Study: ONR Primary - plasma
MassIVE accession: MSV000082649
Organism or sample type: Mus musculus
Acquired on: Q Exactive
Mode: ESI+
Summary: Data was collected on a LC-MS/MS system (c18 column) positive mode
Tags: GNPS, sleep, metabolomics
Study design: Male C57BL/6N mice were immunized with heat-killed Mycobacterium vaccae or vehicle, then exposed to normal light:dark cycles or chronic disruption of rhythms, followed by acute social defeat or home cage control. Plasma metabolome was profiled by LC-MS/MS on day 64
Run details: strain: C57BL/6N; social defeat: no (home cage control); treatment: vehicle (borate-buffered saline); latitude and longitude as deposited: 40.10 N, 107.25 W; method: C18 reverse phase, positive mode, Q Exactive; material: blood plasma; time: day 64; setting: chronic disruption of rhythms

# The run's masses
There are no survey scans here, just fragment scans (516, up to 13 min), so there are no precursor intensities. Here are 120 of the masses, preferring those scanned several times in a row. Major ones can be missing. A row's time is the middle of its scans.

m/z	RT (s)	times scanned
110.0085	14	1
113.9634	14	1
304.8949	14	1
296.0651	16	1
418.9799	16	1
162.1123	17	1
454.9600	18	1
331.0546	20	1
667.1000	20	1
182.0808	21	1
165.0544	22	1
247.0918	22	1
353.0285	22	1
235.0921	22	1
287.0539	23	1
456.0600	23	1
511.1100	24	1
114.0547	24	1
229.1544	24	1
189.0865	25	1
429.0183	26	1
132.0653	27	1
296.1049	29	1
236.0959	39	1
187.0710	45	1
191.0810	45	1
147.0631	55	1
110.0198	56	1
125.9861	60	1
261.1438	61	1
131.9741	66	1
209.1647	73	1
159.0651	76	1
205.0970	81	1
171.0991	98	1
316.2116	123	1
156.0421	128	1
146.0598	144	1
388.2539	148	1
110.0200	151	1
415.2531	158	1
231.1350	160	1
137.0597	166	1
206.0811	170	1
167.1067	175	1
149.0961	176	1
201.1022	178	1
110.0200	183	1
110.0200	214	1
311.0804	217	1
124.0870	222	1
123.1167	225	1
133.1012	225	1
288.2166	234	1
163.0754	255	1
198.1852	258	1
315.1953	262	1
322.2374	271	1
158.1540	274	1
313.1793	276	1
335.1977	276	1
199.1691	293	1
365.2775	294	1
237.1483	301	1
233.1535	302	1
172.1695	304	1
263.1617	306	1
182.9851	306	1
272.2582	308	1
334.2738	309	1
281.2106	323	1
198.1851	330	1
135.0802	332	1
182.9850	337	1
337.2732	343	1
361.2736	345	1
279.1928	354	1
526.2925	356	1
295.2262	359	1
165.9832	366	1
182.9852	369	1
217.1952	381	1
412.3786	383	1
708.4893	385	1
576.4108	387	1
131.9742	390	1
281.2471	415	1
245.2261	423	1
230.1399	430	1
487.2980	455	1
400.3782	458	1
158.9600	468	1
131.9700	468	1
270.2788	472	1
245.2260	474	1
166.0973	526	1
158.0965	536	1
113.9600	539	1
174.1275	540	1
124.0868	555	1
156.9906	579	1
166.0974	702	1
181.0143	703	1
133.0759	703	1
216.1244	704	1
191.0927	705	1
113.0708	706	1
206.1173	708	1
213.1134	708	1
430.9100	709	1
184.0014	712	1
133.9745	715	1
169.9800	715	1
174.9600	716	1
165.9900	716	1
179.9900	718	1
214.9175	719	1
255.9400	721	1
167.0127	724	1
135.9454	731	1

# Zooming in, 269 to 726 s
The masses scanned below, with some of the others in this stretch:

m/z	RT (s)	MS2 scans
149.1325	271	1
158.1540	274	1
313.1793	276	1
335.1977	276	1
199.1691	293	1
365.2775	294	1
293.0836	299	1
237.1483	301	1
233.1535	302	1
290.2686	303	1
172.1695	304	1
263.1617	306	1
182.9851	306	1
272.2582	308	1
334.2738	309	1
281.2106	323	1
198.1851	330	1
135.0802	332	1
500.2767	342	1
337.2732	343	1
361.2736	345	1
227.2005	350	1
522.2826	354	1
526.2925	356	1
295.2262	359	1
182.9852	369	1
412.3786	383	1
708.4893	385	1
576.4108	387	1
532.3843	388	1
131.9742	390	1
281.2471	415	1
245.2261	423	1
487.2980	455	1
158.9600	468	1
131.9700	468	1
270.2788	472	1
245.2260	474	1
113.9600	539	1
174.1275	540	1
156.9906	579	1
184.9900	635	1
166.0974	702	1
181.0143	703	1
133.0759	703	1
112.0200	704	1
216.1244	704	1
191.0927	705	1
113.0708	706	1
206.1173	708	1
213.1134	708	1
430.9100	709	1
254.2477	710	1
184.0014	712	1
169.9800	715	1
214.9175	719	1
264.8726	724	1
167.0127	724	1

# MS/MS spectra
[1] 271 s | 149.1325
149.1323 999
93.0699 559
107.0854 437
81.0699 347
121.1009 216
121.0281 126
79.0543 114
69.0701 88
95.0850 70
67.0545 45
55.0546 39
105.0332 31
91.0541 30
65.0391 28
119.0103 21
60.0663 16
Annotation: Ion formula C11H17+; adduct and structure open.
Peaks: 149.1323: C11H17+ (precursor); 121.1009: C9H13+; 107.0854: C8H11+; 95.0850: C7H11+; 93.0699: C7H9+; 91.0541: C7H7+; 81.0699: C6H9+; 79.0543: C6H7+; 69.0701: C5H9+; 67.0545: C5H7+; 65.0391: C5H5+; 55.0546: C4H7+

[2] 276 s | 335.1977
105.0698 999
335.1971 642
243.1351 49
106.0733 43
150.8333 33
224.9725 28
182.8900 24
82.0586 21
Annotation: Ion C19H23N6+, likely [M+H]+ of C19H22N6; structure open.
Peaks: 335.1971: C19H23N6+ (precursor); 243.1351: C12H15N6+; 105.0698: C8H9+
Structure candidates for C19H22N6 [M+H]+, most likely first: 2-N,4-N-bis(2-phenylethyl)-1,3,5-triazine-2,4,6-triamine, Nc1nc(NCCc2ccccc2)nc(NCCc2ccccc2)n1 (0.05); Cc1ccccc1CNc1nc(N)nc(NCc2ccccc2C)n1 (in silico) (0.05); Cc1ccc(CNc2nc(N)nc(NCc3ccc(C)cc3)n2)cc1 (in silico) (0.03); none of these (0.87)

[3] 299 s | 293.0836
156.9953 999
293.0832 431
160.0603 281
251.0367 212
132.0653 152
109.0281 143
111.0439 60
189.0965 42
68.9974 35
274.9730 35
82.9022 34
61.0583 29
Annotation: [M+H]+ of C15H16O4S, probably 4-((4-Isopropoxyphenyl)sulfonyl)phenol, CC(C)Oc1ccc(S(=O)(=O)c2ccc(O)cc2)cc1. Likely class: Benzene and substituted derivatives.
Peaks: 293.0832: C15H17O4S+ (precursor); 251.0367: C12H11O4S+; 156.9953: C6H5O3S+; 111.0439: C6H7O2+; 109.0281: C6H5O2+
Structure candidates for C15H16O4S [M+H]+, most likely first: 4-((4-Isopropoxyphenyl)sulfonyl)phenol, CC(C)Oc1ccc(S(=O)(=O)c2ccc(O)cc2)cc1 (0.76); none of these (0.24)

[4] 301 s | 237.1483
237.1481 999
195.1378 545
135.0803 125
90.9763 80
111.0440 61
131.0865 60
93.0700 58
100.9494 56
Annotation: Ion formula C14H21O3+; adduct and structure open.
Peaks: 237.1481: C14H21O3+ (precursor); 195.1378: C12H19O2+; 135.0803: C9H11O+; 111.0440: C6H7O2+; 93.0700: C7H9+
Structure candidates for C14H20O3 [M+H]+, most likely first: CCCCC1=C2C(CCC2OC(C)=O)CC1=O (0.16); (1-hex-1-ynyl-2-oxocyclohexyl) acetate, CCCCC#CC1(OC(C)=O)CCCCC1=O (0.11); (4-hexyl-3-hydroxyphenyl) acetate, CCCCCCc1ccc(OC(C)=O)cc1O (0.09); none of these (0.64)

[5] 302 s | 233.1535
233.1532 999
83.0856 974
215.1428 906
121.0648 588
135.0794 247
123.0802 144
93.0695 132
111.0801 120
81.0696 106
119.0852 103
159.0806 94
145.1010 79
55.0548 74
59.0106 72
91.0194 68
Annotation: Ion formula C15H21O2+; adduct and structure open.
Peaks: 233.1532: C15H21O2+ (precursor); 215.1428: C15H19O+; 159.0806: C11H11O+; 145.1010: C11H13+; 135.0794: C9H11O+; 123.0802: C8H11O+; 121.0648: C8H9O+; 119.0852: C9H11+; 111.0801: C7H11O+; 93.0695: C7H9+; 83.0856: C6H11+; 81.0696: C6H9+; 55.0548: C4H7+

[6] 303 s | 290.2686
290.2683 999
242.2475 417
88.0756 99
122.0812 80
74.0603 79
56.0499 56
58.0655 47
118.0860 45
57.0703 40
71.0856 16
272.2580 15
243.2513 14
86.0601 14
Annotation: Ion C16H36NO3+, likely [M+H]+ of C16H35NO3; structure open. Likely class: Organonitrogen compounds.
Peaks: 290.2683: C16H36NO3+ (precursor); 242.2475: C15H32NO+; 122.0812: C4H12NO3+; 118.0860: C5H12NO2+; 88.0756: C4H10NO+; 74.0603: C3H8NO+; 58.0655: C3H8N+; 57.0703: C4H9+; 56.0499: C3H6N+
Structure candidates for C16H35NO3 [M+H]+, most likely first: N,N-bis(2-hydroxyethyl)dodecan-1-amine oxide, CCCCCCCCCCCC[N+]([O-])(CCO)CCO (0.49); none of these (0.51)

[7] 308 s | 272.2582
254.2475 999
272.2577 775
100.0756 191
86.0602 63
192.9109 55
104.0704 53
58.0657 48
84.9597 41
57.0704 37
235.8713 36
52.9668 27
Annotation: Ion C16H34NO2+, likely [M+H]+ of C16H33NO2; structure open.
Peaks: 272.2577: C16H34NO2+ (precursor); 254.2475: C16H32NO+; 104.0704: C4H10NO2+; 100.0756: C5H10NO+; 86.0602: C4H8NO+; 58.0657: C3H8N+
Structure candidates for C16H33NO2 [M+H]+, most likely first: CCCCCCCCCCCCN1CCOC(O)C1 (in silico) (0.11); none of these (0.89)

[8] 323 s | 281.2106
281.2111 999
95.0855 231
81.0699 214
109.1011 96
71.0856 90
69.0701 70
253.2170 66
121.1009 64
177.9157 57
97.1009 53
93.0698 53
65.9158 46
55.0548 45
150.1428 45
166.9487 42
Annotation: Ion formula C17H29O3+; adduct and structure open.
Peaks: 281.2111: C17H29O3+ (precursor); 253.2170: C16H29O2+; 121.1009: C9H13+; 109.1011: C8H13+; 97.1009: C7H13+; 95.0855: C7H11+; 93.0698: C7H9+; 81.0699: C6H9+; 71.0856: C5H11+; 69.0701: C5H9+; 55.0548: C4H7+

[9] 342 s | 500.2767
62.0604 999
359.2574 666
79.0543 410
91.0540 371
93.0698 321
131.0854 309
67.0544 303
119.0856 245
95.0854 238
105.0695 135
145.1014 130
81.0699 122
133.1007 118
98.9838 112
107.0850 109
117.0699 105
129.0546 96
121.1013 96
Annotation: Level 3: LPE 20:5 | C25H42NO7P | [M+H]+. The chain is known only by its carbons and double bonds.
Peaks: 359.2574: C23H35O3+; 145.1014: C11H13+; 133.1007: C10H13+; 131.0854: C10H11+; 129.0546: C6H9O3+; 121.1013: C9H13+; 119.0856: C9H11+; 117.0699: C9H9+; 107.0850: C8H11+; 105.0695: C8H9+; 98.9838: H4O4P+; 95.0854: C7H11+; 93.0698: C7H9+; 91.0540: C7H7+; 81.0699: C6H9+; 79.0543: C6H7+; 67.0544: C5H7+; 62.0604: C2H8NO+

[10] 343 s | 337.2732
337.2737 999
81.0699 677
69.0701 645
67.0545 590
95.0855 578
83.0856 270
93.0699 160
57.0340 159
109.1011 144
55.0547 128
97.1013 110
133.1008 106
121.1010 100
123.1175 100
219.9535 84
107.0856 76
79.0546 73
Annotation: Ion formula C21H37O3+; adduct and structure open.
Peaks: 337.2737: C21H37O3+ (precursor); 133.1008: C10H13+; 123.1175: C9H15+; 121.1010: C9H13+; 109.1011: C8H13+; 107.0856: C8H11+; 97.1013: C7H13+; 95.0855: C7H11+; 93.0699: C7H9+; 83.0856: C6H11+; 81.0699: C6H9+; 79.0546: C6H7+; 69.0701: C5H9+; 67.0545: C5H7+; 57.0340: C3H5O+; 55.0547: C4H7+

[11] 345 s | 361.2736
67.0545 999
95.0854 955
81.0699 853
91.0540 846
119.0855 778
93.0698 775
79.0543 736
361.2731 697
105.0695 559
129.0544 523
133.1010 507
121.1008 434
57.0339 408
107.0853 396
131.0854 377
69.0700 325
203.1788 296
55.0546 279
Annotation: Ion formula C23H37O3+; adduct and structure open.
Peaks: 361.2731: C23H37O3+ (precursor); 203.1788: C15H23+; 133.1010: C10H13+; 131.0854: C10H11+; 129.0544: C6H9O3+; 121.1008: C9H13+; 119.0855: C9H11+; 107.0853: C8H11+; 105.0695: C8H9+; 95.0854: C7H11+; 93.0698: C7H9+; 91.0540: C7H7+; 81.0699: C6H9+; 79.0543: C6H7+; 69.0700: C5H9+; 67.0545: C5H7+; 57.0339: C3H5O+; 55.0546: C4H7+

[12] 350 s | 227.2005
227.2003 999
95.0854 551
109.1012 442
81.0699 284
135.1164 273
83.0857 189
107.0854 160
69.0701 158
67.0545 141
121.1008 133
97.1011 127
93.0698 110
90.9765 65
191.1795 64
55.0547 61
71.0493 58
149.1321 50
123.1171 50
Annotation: Ion C14H27O2+, likely [M+H]+ of C14H26O2; structure open.
Peaks: 227.2003: C14H27O2+ (precursor); 191.1795: C14H23+; 149.1321: C11H17+; 123.1171: C9H15+; 121.1008: C9H13+; 109.1012: C8H13+; 107.0854: C8H11+; 97.1011: C7H13+; 95.0854: C7H11+; 93.0698: C7H9+; 83.0857: C6H11+; 81.0699: C6H9+; 71.0493: C4H7O+; 69.0701: C5H9+; 67.0545: C5H7+; 55.0547: C4H7+
Structure candidates for C14H26O2 [M+H]+, most likely first: oxacyclopentadecan-8-one, O=C1CCCCCCCOCCCCCC1 (0.06); 14-hydroxytetradec-9-en-2-one, CC(=O)CCCCCCC=CCCCCO (0.05); tetradeca-5,9-diene-1,14-diol, OCCCCC=CCCC=CCCCCO (0.04); none of these (0.85)

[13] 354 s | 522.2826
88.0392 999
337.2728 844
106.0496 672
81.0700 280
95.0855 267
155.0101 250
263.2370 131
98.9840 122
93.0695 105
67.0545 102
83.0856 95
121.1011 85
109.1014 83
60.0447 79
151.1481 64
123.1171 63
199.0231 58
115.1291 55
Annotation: A weak lead: LPS 18:2, C24H44NO9P, [M+H]+.
Peaks: 337.2728: C21H37O3+; 263.2370: C18H31O+; 199.0231: C8H7O6+; 155.0101: C3H8O5P+; 151.1481: C11H19+; 123.1171: C9H15+; 121.1011: C9H13+; 109.1014: C8H13+; 106.0496: C3H8NO3+; 98.9840: H4O4P+; 95.0855: C7H11+; 93.0695: C7H9+; 88.0392: C3H6NO2+; 83.0856: C6H11+; 81.0700: C6H9+; 67.0545: C5H7+; 60.0447: C2H6NO+

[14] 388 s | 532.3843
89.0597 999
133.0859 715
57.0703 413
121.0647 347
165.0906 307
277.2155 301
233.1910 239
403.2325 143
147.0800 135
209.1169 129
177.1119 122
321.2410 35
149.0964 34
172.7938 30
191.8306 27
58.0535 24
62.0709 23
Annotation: [M+NH4]+ of C28H50O8, probably CC(C)(C)CC(C)(C)c1ccc(OCCOCCOCCOCCOCCOCCOCCO)cc1. Likely class: Benzene and substituted derivatives.
Peaks: 403.2325: C20H35O8+; 277.2155: C18H29O2+; 209.1169: C12H17O3+; 165.0906: C10H13O2+; 147.0800: C10H11O+; 121.0647: C8H9O+; 57.0703: C4H9+
Structure candidates for C28H50O8 [M+NH4]+, most likely first: CC(C)(C)CC(C)(C)c1ccc(OCCOCCOCCOCCOCCOCCOCCO)cc1 (0.78); none of these (0.22)

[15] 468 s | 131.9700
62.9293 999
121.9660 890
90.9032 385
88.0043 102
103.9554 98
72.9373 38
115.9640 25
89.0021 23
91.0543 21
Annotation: Likely inorganic or metal-containing ion.

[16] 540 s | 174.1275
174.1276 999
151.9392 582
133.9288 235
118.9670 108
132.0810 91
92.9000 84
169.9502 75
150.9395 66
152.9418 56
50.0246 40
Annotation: Best ion formula, uncertain: C12H16N+. This spectrum alone may not be enough to confirm it.

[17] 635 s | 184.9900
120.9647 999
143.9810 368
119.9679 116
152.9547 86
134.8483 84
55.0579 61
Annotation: Likely inorganic or metal-containing ion.

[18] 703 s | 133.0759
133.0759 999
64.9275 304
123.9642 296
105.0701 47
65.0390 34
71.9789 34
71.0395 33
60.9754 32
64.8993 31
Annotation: Low-mass fragments fit 105.0701 C8H9+, 65.0390 C5H5+. No confident formula. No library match.

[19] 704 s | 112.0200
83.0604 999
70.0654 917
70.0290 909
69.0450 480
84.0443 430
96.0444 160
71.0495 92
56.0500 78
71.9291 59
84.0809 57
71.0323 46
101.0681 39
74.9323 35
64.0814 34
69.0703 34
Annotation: No confident formula. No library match.

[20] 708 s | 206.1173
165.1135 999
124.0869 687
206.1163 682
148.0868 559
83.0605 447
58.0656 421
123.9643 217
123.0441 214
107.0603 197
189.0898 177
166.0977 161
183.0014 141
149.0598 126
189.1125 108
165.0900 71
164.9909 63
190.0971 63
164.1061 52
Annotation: Best ion formula, uncertain: C12H16NO2+. This spectrum alone may not be enough to confirm it.

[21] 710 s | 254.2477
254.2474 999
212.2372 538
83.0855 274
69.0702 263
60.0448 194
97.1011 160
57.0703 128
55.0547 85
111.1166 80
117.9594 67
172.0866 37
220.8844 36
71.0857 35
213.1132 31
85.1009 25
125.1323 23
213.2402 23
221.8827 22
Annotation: Ion C16H32NO+, likely [M+H]+ of C16H31NO; structure open.
Peaks: 254.2474: C16H32NO+ (precursor); 212.2372: C14H30N+; 125.1323: C9H17+; 111.1166: C8H15+; 97.1011: C7H13+; 85.1009: C6H13+; 83.0855: C6H11+; 71.0857: C5H11+; 69.0702: C5H9+; 60.0448: C2H6NO+; 57.0703: C4H9+; 55.0547: C4H7+

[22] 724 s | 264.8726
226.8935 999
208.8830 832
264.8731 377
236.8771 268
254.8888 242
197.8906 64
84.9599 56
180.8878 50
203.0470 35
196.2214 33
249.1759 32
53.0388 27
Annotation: Likely inorganic or metal-containing ion.

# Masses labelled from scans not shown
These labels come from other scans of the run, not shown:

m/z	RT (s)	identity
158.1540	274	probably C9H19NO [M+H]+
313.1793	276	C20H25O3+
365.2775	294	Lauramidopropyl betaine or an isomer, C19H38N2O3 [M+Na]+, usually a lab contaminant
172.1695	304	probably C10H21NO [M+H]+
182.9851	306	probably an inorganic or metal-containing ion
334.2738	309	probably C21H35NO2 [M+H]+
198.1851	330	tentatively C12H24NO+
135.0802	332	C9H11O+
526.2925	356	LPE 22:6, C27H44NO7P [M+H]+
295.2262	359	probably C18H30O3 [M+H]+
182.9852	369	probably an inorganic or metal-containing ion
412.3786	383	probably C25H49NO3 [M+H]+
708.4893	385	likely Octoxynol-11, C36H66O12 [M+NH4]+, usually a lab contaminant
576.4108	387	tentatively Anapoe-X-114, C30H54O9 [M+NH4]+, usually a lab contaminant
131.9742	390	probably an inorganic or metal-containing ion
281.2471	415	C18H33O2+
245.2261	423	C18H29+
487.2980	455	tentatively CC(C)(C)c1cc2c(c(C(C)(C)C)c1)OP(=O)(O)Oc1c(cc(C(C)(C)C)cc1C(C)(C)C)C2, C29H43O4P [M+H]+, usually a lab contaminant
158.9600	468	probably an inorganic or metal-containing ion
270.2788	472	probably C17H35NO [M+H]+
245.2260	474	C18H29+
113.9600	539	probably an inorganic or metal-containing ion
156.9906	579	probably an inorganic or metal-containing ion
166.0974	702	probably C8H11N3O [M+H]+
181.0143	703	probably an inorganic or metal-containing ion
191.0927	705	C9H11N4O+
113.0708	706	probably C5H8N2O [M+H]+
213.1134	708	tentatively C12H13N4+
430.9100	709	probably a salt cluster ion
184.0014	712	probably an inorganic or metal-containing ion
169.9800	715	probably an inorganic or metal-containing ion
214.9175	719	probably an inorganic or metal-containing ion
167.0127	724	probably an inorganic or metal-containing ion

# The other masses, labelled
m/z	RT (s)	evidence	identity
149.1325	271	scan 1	C11H17+
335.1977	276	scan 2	probably C19H22N6 [M+H]+
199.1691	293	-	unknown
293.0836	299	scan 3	likely 4-((4-Isopropoxyphenyl)sulfonyl)phenol, C15H16O4S [M+H]+, usually a lab contaminant
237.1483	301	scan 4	C14H21O3+
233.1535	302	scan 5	C15H21O2+
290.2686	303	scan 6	probably C16H35NO3 [M+H]+
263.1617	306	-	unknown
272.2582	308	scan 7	probably C16H33NO2 [M+H]+
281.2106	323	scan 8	C17H29O3+
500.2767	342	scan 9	LPE 20:5, C25H42NO7P [M+H]+
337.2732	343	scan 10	C21H37O3+
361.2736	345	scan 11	C23H37O3+
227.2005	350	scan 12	probably C14H26O2 [M+H]+
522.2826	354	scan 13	tentatively LPS 18:2, C24H44NO9P [M+H]+
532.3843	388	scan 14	likely CC(C)(C)CC(C)(C)c1ccc(OCCOCCOCCOCCOCCOCCOCCO)cc1, C28H50O8 [M+NH4]+, usually a lab contaminant
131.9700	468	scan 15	probably an inorganic or metal-containing ion
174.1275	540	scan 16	tentatively C12H16N+
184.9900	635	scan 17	probably an inorganic or metal-containing ion
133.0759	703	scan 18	unknown
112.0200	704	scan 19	unknown
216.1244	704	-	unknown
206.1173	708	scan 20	tentatively C12H16NO2+
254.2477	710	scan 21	probably C16H31NO [M+H]+
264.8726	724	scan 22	probably an inorganic or metal-containing ion